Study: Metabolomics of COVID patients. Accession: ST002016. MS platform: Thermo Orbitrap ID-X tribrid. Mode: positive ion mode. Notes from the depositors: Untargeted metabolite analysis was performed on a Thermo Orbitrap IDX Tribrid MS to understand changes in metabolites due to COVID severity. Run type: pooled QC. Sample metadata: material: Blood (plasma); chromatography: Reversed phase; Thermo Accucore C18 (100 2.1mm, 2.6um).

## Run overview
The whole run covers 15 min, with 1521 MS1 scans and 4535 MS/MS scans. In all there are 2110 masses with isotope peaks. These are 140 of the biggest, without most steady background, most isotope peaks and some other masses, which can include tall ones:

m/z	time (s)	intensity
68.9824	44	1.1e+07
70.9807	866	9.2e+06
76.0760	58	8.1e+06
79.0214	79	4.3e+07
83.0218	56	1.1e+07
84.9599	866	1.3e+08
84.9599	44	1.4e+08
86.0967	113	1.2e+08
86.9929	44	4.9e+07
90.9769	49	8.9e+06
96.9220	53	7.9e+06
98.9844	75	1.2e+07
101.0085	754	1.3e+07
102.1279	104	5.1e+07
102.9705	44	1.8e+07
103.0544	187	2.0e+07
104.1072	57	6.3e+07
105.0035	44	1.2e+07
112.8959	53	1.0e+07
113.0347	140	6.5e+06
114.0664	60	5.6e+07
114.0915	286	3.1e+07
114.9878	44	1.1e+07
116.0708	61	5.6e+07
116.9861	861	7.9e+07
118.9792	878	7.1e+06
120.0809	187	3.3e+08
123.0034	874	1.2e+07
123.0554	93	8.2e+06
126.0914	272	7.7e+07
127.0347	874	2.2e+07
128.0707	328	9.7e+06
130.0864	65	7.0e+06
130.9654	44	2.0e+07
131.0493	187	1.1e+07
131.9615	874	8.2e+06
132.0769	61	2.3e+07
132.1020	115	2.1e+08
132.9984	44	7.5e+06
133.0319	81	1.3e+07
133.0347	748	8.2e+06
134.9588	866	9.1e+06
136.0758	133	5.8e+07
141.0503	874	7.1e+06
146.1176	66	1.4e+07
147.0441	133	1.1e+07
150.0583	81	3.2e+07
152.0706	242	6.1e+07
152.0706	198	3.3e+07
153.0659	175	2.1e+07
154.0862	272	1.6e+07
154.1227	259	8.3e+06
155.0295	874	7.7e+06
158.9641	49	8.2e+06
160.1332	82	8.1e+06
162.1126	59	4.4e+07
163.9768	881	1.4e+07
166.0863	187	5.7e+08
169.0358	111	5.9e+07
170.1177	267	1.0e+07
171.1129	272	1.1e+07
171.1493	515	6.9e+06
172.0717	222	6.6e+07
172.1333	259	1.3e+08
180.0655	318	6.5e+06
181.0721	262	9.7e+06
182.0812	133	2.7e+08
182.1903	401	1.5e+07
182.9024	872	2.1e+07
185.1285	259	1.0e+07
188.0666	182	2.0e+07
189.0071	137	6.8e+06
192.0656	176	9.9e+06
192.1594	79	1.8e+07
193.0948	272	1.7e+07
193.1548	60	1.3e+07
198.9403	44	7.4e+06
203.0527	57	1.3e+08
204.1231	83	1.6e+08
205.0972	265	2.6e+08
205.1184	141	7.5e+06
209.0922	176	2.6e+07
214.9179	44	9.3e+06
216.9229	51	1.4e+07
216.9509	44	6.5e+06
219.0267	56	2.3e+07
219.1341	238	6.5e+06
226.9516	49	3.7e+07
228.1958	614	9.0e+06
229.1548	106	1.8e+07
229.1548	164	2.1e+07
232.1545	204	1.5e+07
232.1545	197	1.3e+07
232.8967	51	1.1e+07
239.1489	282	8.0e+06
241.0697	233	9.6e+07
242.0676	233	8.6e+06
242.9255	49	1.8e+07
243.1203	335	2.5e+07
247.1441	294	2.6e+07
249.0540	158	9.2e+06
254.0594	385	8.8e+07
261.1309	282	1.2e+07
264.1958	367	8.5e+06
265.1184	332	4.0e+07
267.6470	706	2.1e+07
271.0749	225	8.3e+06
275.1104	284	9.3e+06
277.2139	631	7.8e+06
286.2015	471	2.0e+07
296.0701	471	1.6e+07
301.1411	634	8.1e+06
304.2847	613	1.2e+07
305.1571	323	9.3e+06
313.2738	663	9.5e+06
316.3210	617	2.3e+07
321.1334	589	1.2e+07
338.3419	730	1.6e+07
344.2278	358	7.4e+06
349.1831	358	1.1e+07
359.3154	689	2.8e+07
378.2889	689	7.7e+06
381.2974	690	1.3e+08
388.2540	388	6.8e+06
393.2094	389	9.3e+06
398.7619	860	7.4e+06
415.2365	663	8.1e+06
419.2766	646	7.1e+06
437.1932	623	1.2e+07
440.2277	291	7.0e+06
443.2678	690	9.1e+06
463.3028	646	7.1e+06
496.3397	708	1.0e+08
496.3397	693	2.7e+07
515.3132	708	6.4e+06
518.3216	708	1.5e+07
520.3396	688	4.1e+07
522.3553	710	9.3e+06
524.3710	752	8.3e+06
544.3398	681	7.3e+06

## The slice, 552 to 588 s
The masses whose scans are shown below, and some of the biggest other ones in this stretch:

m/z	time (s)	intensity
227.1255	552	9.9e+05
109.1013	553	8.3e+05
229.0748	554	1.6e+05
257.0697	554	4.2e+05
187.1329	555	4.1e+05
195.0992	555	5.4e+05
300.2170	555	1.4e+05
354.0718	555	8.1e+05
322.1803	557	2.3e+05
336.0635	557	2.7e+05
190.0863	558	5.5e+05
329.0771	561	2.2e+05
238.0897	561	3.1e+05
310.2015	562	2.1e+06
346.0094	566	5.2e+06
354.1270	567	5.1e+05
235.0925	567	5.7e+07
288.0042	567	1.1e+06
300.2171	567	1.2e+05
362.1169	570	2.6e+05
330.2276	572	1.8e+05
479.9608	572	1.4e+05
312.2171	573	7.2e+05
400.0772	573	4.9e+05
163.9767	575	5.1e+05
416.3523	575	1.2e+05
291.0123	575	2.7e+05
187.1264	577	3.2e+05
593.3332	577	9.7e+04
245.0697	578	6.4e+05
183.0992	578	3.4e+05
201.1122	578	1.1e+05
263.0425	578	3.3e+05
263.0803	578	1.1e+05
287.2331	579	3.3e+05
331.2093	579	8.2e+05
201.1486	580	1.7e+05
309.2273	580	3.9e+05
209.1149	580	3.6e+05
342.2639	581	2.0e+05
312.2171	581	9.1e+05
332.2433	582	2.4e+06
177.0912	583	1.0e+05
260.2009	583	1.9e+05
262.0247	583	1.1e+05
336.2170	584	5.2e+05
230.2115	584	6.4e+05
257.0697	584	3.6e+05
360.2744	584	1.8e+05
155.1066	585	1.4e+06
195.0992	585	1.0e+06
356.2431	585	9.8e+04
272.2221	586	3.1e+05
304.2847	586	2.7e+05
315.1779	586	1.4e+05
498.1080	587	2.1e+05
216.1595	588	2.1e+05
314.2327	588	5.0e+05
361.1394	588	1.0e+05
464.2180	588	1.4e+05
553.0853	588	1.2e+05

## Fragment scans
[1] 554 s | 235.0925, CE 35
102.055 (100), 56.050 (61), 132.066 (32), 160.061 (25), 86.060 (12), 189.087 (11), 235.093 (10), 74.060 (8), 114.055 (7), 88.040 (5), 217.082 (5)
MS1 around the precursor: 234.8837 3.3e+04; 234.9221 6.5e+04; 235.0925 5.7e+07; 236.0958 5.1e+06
Likely Ethylenediaminetriacetic acid, O=C(O)CNCCN(CC(=O)O)CC(=O)O (C8H14N2O6, [M+H]+). Likely class: Carboxylic acids and derivatives.
Possible structures for C8H14N2O6 [M+H]+ (probability): Ethylenediaminetriacetic acid, O=C(O)CNCCN(CC(=O)O)CC(=O)O, p=71% | not listed, p=29%
Peak assignments: 56.050: C3H6N+ | 74.060: C3H8NO+ | 86.060: C4H8NO+ | 88.040: C3H6NO2+ | 102.055: C4H8NO2+ (*CCNCC(=O)O) | 114.055: C5H8NO2+ | 132.066: C5H10NO3+ | 160.061: C6H10NO4+ (*CCN(CC(=O)O)CC(=O)O) | 189.087: C7H13N2O4+ loss of CH2O2 | 217.082: C8H13N2O5+ loss of H2O | 235.093: C8H15N2O6+ precursor

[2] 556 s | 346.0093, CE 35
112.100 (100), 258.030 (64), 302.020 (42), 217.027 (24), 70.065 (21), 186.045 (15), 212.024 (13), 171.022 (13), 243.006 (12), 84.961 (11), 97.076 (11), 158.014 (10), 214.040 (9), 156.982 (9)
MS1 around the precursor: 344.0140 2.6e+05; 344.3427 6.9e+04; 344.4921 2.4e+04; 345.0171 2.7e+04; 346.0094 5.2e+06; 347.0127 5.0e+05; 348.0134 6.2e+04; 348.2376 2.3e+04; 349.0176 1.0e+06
Precursor loses CO2 to 302.020. Fragments with one fitting formula: 97.076 C5H9N2+, 70.065 C4H8N+.

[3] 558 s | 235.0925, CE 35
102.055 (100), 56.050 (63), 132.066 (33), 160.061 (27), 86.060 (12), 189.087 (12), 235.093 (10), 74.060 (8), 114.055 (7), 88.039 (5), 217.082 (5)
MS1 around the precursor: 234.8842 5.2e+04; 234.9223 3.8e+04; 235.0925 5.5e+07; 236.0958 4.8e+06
Likely Ethylenediaminetriacetic acid, O=C(O)CNCCN(CC(=O)O)CC(=O)O (C8H14N2O6, [M+H]+). Likely class: Carboxylic acids and derivatives.
Possible structures for C8H14N2O6 [M+H]+ (probability): Ethylenediaminetriacetic acid, O=C(O)CNCCN(CC(=O)O)CC(=O)O, p=71% | not listed, p=29%
Peak assignments: 56.050: C3H6N+ | 74.060: C3H8NO+ | 86.060: C4H8NO+ | 88.039: C3H6NO2+ | 102.055: C4H8NO2+ (*CCNCC(=O)O) | 114.055: C5H8NO2+ | 132.066: C5H10NO3+ | 160.061: C6H10NO4+ (*CCN(CC(=O)O)CC(=O)O) | 189.087: C7H13N2O4+ loss of CH2O2 | 217.082: C8H13N2O5+ loss of H2O | 235.093: C8H15N2O6+ precursor

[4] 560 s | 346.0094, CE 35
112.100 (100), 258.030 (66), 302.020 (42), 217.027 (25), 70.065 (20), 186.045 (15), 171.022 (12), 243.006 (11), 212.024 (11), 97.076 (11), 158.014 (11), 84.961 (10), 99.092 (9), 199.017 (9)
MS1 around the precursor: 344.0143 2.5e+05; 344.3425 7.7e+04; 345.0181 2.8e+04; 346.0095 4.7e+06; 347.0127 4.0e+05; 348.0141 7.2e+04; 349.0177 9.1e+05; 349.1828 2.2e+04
Precursor loses CO2 to 302.020. Fragments with one fitting formula: 99.092 C5H11N2+, 97.076 C5H9N2+, 70.065 C4H8N+.

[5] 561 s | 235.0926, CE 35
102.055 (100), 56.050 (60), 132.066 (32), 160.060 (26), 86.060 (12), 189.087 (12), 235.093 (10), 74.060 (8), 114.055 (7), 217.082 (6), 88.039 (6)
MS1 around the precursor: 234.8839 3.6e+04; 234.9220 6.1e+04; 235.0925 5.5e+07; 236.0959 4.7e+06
Likely Ethylenediaminetriacetic acid, O=C(O)CNCCN(CC(=O)O)CC(=O)O (C8H14N2O6, [M+H]+). Likely class: Carboxylic acids and derivatives.
Possible structures for C8H14N2O6 [M+H]+ (probability): Ethylenediaminetriacetic acid, O=C(O)CNCCN(CC(=O)O)CC(=O)O, p=71% | not listed, p=29%
Peak assignments: 56.050: C3H6N+ | 74.060: C3H8NO+ | 86.060: C4H8NO+ | 88.039: C3H6NO2+ | 102.055: C4H8NO2+ (*CCNCC(=O)O) | 114.055: C5H8NO2+ | 132.066: C5H10NO3+ | 160.060: C6H10NO4+ (*CCN(CC(=O)O)CC(=O)O) | 189.087: C7H13N2O4+ loss of CH2O2 | 217.082: C8H13N2O5+ loss of H2O | 235.093: C8H15N2O6+ precursor

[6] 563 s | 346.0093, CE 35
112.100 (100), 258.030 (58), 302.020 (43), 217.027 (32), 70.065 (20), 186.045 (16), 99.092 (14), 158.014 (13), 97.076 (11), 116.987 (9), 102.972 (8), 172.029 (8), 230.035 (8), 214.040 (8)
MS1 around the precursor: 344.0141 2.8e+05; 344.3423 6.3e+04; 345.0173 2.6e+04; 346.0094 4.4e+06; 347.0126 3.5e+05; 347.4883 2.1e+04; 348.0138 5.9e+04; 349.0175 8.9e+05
Precursor loses CO2 to 302.020. Fragments with one fitting formula: 99.092 C5H11N2+, 97.076 C5H9N2+, 70.065 C4H8N+.

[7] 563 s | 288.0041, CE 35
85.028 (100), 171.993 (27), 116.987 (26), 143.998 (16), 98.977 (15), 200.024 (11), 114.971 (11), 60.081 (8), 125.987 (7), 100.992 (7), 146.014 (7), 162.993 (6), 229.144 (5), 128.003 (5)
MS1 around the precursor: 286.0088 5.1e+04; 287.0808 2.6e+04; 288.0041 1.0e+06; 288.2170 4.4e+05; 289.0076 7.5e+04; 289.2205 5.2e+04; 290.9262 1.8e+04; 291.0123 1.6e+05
Fragments with one fitting formula: 85.028 C4H5O2+, 60.081 C3H10N+.

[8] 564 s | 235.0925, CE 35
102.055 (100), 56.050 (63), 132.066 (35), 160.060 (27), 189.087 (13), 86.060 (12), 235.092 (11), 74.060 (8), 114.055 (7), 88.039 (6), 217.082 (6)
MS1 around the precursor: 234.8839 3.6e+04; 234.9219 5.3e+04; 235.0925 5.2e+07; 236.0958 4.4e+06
Likely Ethylenediaminetriacetic acid, O=C(O)CNCCN(CC(=O)O)CC(=O)O (C8H14N2O6, [M+H]+). Likely class: Carboxylic acids and derivatives.
Possible structures for C8H14N2O6 [M+H]+ (probability): Ethylenediaminetriacetic acid, O=C(O)CNCCN(CC(=O)O)CC(=O)O, p=71% | not listed, p=29%
Peak assignments: 56.050: C3H6N+ | 74.060: C3H8NO+ | 86.060: C4H8NO+ | 88.039: C3H6NO2+ | 102.055: C4H8NO2+ (*CCNCC(=O)O) | 114.055: C5H8NO2+ | 132.066: C5H10NO3+ | 160.060: C6H10NO4+ (*CCN(CC(=O)O)CC(=O)O) | 189.087: C7H13N2O4+ loss of CH2O2 | 217.082: C8H13N2O5+ loss of H2O | 235.092: C8H15N2O6+ precursor

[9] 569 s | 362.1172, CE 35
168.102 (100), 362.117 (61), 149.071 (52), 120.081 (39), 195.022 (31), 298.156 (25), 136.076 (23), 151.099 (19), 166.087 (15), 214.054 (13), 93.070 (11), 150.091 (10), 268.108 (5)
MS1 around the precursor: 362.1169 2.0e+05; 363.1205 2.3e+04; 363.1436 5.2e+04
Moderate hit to Omeprazole sulfone, COc1ccc2[nH]c(S(=O)(=O)Cc3ncc(C)c(OC)c3C)nc2c1; C17H19N3O4S as [M+H]+. The formula is firmer than the structure.
Peak assignments: 93.070: C7H9+ | 120.081: C8H10N+ | 136.076: C8H10NO+ | 149.071: C8H9N2O+ | 150.091: C9H12NO+ | 151.099: C9H13NO+• | 166.087: C9H12NO2+ | 168.102: C9H14NO2+ | 214.054: C9H12NO3S+ | 298.156: C17H20N3O2+ loss of O2S | 362.117: C17H20N3O4S+ precursor

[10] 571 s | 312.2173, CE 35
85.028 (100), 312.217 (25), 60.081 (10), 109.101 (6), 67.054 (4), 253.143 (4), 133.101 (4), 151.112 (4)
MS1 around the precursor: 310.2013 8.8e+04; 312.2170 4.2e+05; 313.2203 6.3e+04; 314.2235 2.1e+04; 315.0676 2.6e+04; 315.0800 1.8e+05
Level 3: CAR 10:2 | C17H29NO4 | [M+H]+.
Peak assignments: 60.081: C3H10N+ | 67.054: C5H7+ | 85.028: C4H5O2+ | 109.101: C8H13+ | 133.101: C10H13+ | 151.112: C10H15O+ | 253.143: C14H21O4+ loss of C3H9N | 312.217: C17H30NO4+ precursor

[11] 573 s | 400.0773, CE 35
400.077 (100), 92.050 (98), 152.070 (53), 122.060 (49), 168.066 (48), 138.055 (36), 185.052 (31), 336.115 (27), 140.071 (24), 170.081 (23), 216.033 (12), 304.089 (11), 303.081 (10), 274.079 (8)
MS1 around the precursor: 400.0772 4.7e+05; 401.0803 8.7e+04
Likely COc1ccnc(CS(=O)(=O)c2nc3ccc(OC(F)F)cc3[nH]2)c1OC (C16H15F2N3O5S, [M+H]+).
Possible structures for C16H15F2N3O5S [M+H]+ (probability): COc1ccnc(CS(=O)(=O)c2nc3ccc(OC(F)F)cc3[nH]2)c1OC, p=81% | not listed, p=19%
Peak assignments: 92.050: C6H6N+ | 122.060: C7H8NO+ | 138.055: C7H8NO2+ (*c1nccc(OC)c1OC) | 140.071: C7H10NO2+ (*c1nccc(OC)c1OC) | 152.070: C8H10NO2+ (*Cc1nccc(OC)c1OC) | 216.033: C8H10NO4S+ (*S(=O)(=O)Cc1nccc(OC)c1OC) | 274.079: C14H10F2N3O+ | 304.089: C15H12F2N3O2+ loss of CH4O3S | 336.115: C16H16F2N3O3+ loss of O2S | 400.077: C16H16F2N3O5S+ precursor

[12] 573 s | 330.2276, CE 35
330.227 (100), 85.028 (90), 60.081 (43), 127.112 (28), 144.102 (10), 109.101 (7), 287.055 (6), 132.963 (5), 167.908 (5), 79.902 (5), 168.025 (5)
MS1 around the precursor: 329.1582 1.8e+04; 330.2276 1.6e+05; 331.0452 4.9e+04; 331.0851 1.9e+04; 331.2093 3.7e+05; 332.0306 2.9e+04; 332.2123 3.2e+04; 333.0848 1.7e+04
Fragments are those of a acylcarnitine. Mass fits CAR 10:1;O, C17H31NO5, as [M+H]+. Only the carbons, unsaturation and extra oxygens of the chain are known.
Peak assignments: 60.081: C3H10N+ | 85.028: C4H5O2+ | 109.101: C8H13+ | 127.112: C8H15O+ | 144.102: C7H14NO2+ | 330.227: C17H32NO5+ precursor

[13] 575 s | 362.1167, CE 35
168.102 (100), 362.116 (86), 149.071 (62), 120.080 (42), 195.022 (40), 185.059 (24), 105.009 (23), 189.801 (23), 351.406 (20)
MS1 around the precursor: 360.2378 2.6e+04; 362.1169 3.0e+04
[M+H]+ of C17H19N3O4S: Omeprazole sulfone, COc1ccc2nc(S(=O)(=O)Cc3ncc(C)c(OC)c3C)[nH]c2c1. Likely class: Benzimidazoles.
Possible structures for C17H19N3O4S [M+H]+ (probability): Omeprazole sulfone, COc1ccc2nc(S(=O)(=O)Cc3ncc(C)c(OC)c3C)[nH]c2c1, p=96% | not listed, p=4%
Peak assignments: 120.080: C8H10N+ | 149.071: C8H9N2O+ (*c1nc2ccc(OC)cc2[nH]1) | 168.102: C9H14NO2+ | 362.116: C17H20N3O4S+ precursor

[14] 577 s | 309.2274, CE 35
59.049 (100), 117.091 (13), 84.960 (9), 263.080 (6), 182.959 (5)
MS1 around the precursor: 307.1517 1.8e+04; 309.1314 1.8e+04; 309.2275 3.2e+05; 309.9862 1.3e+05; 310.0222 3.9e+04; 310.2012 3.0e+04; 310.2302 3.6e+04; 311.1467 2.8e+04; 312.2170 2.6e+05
Ion C15H33O6+, likely [M+H]+ of C15H32O6; structure open. Likely class: Organooxygen compounds.
Possible structures for C15H32O6 [M+H]+ (probability): PPG (5), CC(O)COC(C)COC(C)COC(C)COC(C)CO, p=11% | OCCCOCCCOCCCOCCCOCCCO, p=5% | not listed, p=84%
Peak assignments: 59.049: C3H7O+ | 117.091: C6H13O2+

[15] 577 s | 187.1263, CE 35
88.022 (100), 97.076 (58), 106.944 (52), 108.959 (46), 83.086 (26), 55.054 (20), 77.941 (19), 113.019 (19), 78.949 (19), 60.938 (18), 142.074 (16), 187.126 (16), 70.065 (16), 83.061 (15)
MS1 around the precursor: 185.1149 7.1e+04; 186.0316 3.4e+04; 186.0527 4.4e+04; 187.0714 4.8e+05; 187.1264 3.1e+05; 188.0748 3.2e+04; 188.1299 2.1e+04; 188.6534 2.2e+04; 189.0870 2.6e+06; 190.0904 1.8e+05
Tentatively 3-cyclohexyl-1,1-dimethylthiourea, CN(C)C(=S)NC1CCCCC1 (C9H18N2S, [M+H]+). This spectrum alone may not be enough to confirm it. The spectrum may be mixed.
Possible structures for C9H18N2S [M+H]+ (probability): 3-cyclohexyl-1,1-dimethylthiourea, CN(C)C(=S)NC1CCCCC1, p=51% | not listed, p=49%
Peak assignments: 55.054: C4H7+ | 70.065: C4H8N+ | 83.061: C4H7N2+ | 83.086: C6H11+ | 88.022: C3H6NS+ loss of C6H13N | 97.076: C5H9N2+ loss of C4H10S | 187.126: C9H19N2S+ precursor

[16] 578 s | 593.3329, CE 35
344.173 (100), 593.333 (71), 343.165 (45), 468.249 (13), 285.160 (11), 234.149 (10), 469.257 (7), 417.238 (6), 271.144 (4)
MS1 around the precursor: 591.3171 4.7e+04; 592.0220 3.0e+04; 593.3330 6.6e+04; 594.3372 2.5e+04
Ion C33H45N4O6+, likely [M+H]+ of C33H44N4O6; structure open. Likely class: Tetrapyrroles and derivatives.
Possible structures for C33H44N4O6 [M+H]+ (probability): CCC1=C(C)C(Cc2[nH]c(C=C3N=C(CC4NC(=O)C(C)C4CC)C(C)=C3CCC(=O)O)c(CCC(=O)O)c2C)NC1=O (in silico), p=16% | not listed, p=84%
Peak assignments: 234.149: C14H20NO2+ | 271.144: C16H19N2O2+ | 285.160: C17H21N2O2+ | 343.165: C19H23N2O4+ | 344.173: C19H24N2O4+• | 417.238: C23H33N2O5+ | 468.249: C26H34N3O5+ | 593.333: C33H45N4O6+ precursor

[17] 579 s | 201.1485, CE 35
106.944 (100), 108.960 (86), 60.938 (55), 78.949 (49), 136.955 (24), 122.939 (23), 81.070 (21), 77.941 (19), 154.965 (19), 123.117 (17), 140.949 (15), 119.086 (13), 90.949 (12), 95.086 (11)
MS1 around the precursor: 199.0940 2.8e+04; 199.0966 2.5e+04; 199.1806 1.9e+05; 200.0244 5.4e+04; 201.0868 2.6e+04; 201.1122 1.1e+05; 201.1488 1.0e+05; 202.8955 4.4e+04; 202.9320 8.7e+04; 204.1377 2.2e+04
Tentative composition C11H21O3+. This spectrum alone may not be enough to confirm it. Much of the strong signal is not assigned to this ion. The spectrum may be mixed.

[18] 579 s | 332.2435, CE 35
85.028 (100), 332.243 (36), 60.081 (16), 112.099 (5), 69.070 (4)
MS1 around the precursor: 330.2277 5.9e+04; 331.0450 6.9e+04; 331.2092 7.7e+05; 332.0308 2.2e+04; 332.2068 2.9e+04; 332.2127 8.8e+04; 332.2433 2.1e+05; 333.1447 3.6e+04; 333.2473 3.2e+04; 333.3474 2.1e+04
[M+H]+ of CAR 10:0;O, C17H33NO5 (rule-based lipid annotation). Only the carbons, unsaturation and extra oxygens of the chain are known.
Peak assignments: 60.081: C3H10N+ | 69.070: C5H9+ | 85.028: C4H5O2+ | 332.243: C17H34NO5+ precursor

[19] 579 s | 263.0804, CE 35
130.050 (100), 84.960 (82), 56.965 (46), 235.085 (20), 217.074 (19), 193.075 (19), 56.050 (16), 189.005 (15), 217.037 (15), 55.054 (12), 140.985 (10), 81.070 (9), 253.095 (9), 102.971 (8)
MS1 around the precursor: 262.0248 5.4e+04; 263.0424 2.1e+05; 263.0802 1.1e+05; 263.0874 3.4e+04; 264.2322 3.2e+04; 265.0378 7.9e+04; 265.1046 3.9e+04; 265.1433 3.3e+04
Fragments with one fitting formula: 130.050 C5H8NO3+, 81.070 C6H9+, 56.050 C3H6N+, 55.054 C4H7+. The spectrum may be mixed.

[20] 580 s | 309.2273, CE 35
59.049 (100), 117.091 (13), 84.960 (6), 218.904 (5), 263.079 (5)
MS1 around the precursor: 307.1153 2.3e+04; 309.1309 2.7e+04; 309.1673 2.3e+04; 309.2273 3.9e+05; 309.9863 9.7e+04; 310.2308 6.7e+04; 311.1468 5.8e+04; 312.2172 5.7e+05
Tentatively PPG (5), CC(O)COC(C)COC(C)COC(C)COC(C)CO (C15H32O6, [M+H]+). Likely class: Organooxygen compounds.
Possible structures for C15H32O6 [M+H]+ (probability): PPG (5), CC(O)COC(C)COC(C)COC(C)COC(C)CO, p=56% | CC(O)COCC(C)OC(C)COCC(C)OC(C)CO, p=4% | not listed, p=40%
Peak assignments: 59.049: C3H7O+ | 117.091: C6H13O2+

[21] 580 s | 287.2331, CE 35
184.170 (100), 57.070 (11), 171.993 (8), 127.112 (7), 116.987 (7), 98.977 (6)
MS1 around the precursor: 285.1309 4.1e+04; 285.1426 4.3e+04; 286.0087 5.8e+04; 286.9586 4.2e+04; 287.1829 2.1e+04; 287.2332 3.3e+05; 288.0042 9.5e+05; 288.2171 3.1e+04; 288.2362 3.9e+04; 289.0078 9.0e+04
Tentatively carboxymethyl-dimethyl-[3-(octanoylamino)propyl]azanium, CCCCCCCC(=O)NCCC[N+](C)(C)CC(=O)[O-] (C15H30N2O3, [M+H]+).
Possible structures for C15H30N2O3 [M+H]+ (probability): carboxymethyl-dimethyl-[3-(octanoylamino)propyl]azanium, CCCCCCCC(=O)NCCC[N+](C)(C)CC(=O)[O-], p=66% | not listed, p=34%
Peak assignments: 57.070: C4H9+ | 127.112: C8H15O+ | 184.170: C11H22NO+

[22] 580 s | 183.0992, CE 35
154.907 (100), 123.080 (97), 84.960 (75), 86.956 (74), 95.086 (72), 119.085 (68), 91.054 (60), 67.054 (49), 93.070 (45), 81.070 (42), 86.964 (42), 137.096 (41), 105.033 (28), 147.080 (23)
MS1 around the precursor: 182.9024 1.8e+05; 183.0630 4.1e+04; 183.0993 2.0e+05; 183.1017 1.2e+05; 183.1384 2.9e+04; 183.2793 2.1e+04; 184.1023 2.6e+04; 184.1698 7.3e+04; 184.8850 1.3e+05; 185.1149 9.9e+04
Not annotated. The spectrum may be mixed.

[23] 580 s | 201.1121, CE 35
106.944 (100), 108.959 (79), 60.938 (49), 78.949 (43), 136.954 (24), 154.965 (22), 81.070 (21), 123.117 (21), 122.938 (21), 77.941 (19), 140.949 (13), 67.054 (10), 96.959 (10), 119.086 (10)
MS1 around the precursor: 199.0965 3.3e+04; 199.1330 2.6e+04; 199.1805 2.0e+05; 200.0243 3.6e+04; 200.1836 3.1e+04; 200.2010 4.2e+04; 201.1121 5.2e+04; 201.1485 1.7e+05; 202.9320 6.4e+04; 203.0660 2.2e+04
Ion C10H17O4+, likely [M+H]+ of C10H16O4; structure open. Much of the strong signal is not assigned to this ion. The spectrum may be mixed.

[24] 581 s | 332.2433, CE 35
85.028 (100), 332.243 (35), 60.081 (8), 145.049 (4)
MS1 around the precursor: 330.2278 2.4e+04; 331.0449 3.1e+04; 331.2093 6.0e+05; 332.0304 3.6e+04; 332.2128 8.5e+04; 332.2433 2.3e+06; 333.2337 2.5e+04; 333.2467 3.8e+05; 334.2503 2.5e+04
Level 3: CAR 10:0;O | C17H33NO5 | [M+H]+. Only the carbons, unsaturation and extra oxygens of the chain are known.
Peak assignments: 60.081: C3H10N+ | 85.028: C4H5O2+ | 145.049: C6H9O4+ | 332.243: C17H34NO5+ precursor

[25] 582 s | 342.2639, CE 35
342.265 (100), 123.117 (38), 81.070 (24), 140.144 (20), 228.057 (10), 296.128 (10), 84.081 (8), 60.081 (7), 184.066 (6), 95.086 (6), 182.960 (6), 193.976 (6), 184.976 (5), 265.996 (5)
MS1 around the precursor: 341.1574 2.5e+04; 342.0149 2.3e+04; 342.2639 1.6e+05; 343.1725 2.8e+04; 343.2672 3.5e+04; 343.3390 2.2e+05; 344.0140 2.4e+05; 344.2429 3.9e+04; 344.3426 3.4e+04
Tentative composition C19H36NO4+.
Possible structures for C19H35NO4 [M+H]+ (probability): CC1(C)CC(OC(=O)CCCCCCCCC(=O)O)CC(C)(C)N1, p=10% | not listed, p=90%
Peak assignments: 60.081: C3H10N+ | 81.070: C6H9+ | 84.081: C5H10N+ | 95.086: C7H11+ | 123.117: C9H15+ | 140.144: C9H18N+ | 342.265: C19H36NO4+ precursor

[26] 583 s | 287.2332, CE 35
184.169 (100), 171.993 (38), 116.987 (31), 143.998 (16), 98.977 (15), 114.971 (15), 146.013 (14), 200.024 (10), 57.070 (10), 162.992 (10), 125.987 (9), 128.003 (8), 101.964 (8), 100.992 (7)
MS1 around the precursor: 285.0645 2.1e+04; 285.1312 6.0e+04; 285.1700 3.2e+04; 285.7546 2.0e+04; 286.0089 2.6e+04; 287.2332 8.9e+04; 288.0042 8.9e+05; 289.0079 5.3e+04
Tentatively carboxymethyl-dimethyl-[3-(octanoylamino)propyl]azanium, CCCCCCCC(=O)NCCC[N+](C)(C)CC(=O)[O-] (C15H30N2O3, [M+H]+). Much of the strong signal is not assigned to this ion.

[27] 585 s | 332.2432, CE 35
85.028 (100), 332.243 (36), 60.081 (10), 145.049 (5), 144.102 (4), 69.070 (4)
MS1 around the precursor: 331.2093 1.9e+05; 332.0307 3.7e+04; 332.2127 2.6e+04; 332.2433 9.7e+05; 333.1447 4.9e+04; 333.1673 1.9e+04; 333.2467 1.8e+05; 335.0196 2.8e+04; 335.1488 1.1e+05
Lipid: CAR 10:0;O (C17H33NO5, [M+H]+).
Peak assignments: 60.081: C3H10N+ | 69.070: C5H9+ | 85.028: C4H5O2+ | 144.102: C7H14NO2+ | 145.049: C6H9O4+ | 332.243: C17H34NO5+ precursor

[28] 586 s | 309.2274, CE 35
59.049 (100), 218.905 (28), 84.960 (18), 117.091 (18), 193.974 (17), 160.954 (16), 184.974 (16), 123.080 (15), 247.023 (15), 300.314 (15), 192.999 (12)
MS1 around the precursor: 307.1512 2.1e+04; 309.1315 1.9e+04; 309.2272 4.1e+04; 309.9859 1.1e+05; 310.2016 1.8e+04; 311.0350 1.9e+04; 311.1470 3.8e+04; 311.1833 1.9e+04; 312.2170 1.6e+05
Likely PPG (5), CC(O)COC(C)COC(C)COC(C)COC(C)CO (C15H32O6, [M+H]+).

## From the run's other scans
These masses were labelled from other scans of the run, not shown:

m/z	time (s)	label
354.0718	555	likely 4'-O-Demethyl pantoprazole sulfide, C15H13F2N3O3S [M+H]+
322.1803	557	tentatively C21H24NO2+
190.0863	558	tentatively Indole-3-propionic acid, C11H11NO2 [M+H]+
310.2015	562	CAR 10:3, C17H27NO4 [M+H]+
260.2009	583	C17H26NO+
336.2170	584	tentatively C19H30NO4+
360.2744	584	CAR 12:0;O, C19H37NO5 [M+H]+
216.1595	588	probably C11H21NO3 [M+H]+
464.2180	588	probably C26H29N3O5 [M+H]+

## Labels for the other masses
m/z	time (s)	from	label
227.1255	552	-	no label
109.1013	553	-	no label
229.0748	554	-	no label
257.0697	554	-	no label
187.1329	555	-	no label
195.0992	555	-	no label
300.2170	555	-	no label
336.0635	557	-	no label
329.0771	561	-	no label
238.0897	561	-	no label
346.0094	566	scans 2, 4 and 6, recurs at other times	no label (perhaps background, or a peak's tail)
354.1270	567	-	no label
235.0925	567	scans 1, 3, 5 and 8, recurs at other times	likely Ethylenediaminetriacetic acid, C8H14N2O6 [M+H]+ (perhaps background, or a peak's tail)
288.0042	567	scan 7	no label
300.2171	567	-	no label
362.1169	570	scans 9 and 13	Omeprazole sulfone, C17H19N3O4S [M+H]+
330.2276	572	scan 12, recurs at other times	CAR 10:1;O, C17H31NO5 [M+H]+ (perhaps background, or a peak's tail)
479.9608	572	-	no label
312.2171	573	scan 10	CAR 10:2, C17H29NO4 [M+H]+
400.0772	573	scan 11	likely COc1ccnc(CS(=O)(=O)c2nc3ccc(OC(F)F)cc3[nH]2)c1OC, C16H15F2N3O5S [M+H]+
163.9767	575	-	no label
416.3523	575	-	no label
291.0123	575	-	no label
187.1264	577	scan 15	tentatively 3-cyclohexyl-1,1-dimethylthiourea, C9H18N2S [M+H]+ (the spectrum may be mixed)
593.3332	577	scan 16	probably C33H44N4O6 [M+H]+
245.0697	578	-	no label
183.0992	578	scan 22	no label
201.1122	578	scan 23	probably C10H16O4 [M+H]+ (the spectrum may be mixed)
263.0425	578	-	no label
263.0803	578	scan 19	no label
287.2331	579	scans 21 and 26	tentatively carboxymethyl-dimethyl-[3-(octanoylamino)propyl]azanium, C15H30N2O3 [M+H]+, usually a lab contaminant
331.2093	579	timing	probably [M+Na]+ of the molecule that gives 309.2273 (likely PPG (5)), usually a lab contaminant
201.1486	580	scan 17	tentatively C11H21O3+ (the spectrum may be mixed)
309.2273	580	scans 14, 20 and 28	likely PPG (5), C15H32O6 [M+H]+, usually a lab contaminant
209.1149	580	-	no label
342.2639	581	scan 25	tentatively C19H36NO4+
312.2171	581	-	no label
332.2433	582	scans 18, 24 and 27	CAR 10:0;O, C17H33NO5 [M+H]+
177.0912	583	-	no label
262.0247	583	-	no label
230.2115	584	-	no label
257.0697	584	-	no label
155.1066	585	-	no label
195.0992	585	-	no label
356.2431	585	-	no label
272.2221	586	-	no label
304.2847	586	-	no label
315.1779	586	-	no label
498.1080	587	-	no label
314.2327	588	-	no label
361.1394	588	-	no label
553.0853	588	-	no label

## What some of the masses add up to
- At 580 s, 2 masses probably come from one molecule, likely PPG (5) (C15H32O6), usually a lab contaminant: 309.2273 [M+H]+ and 331.2093 [M+Na]+.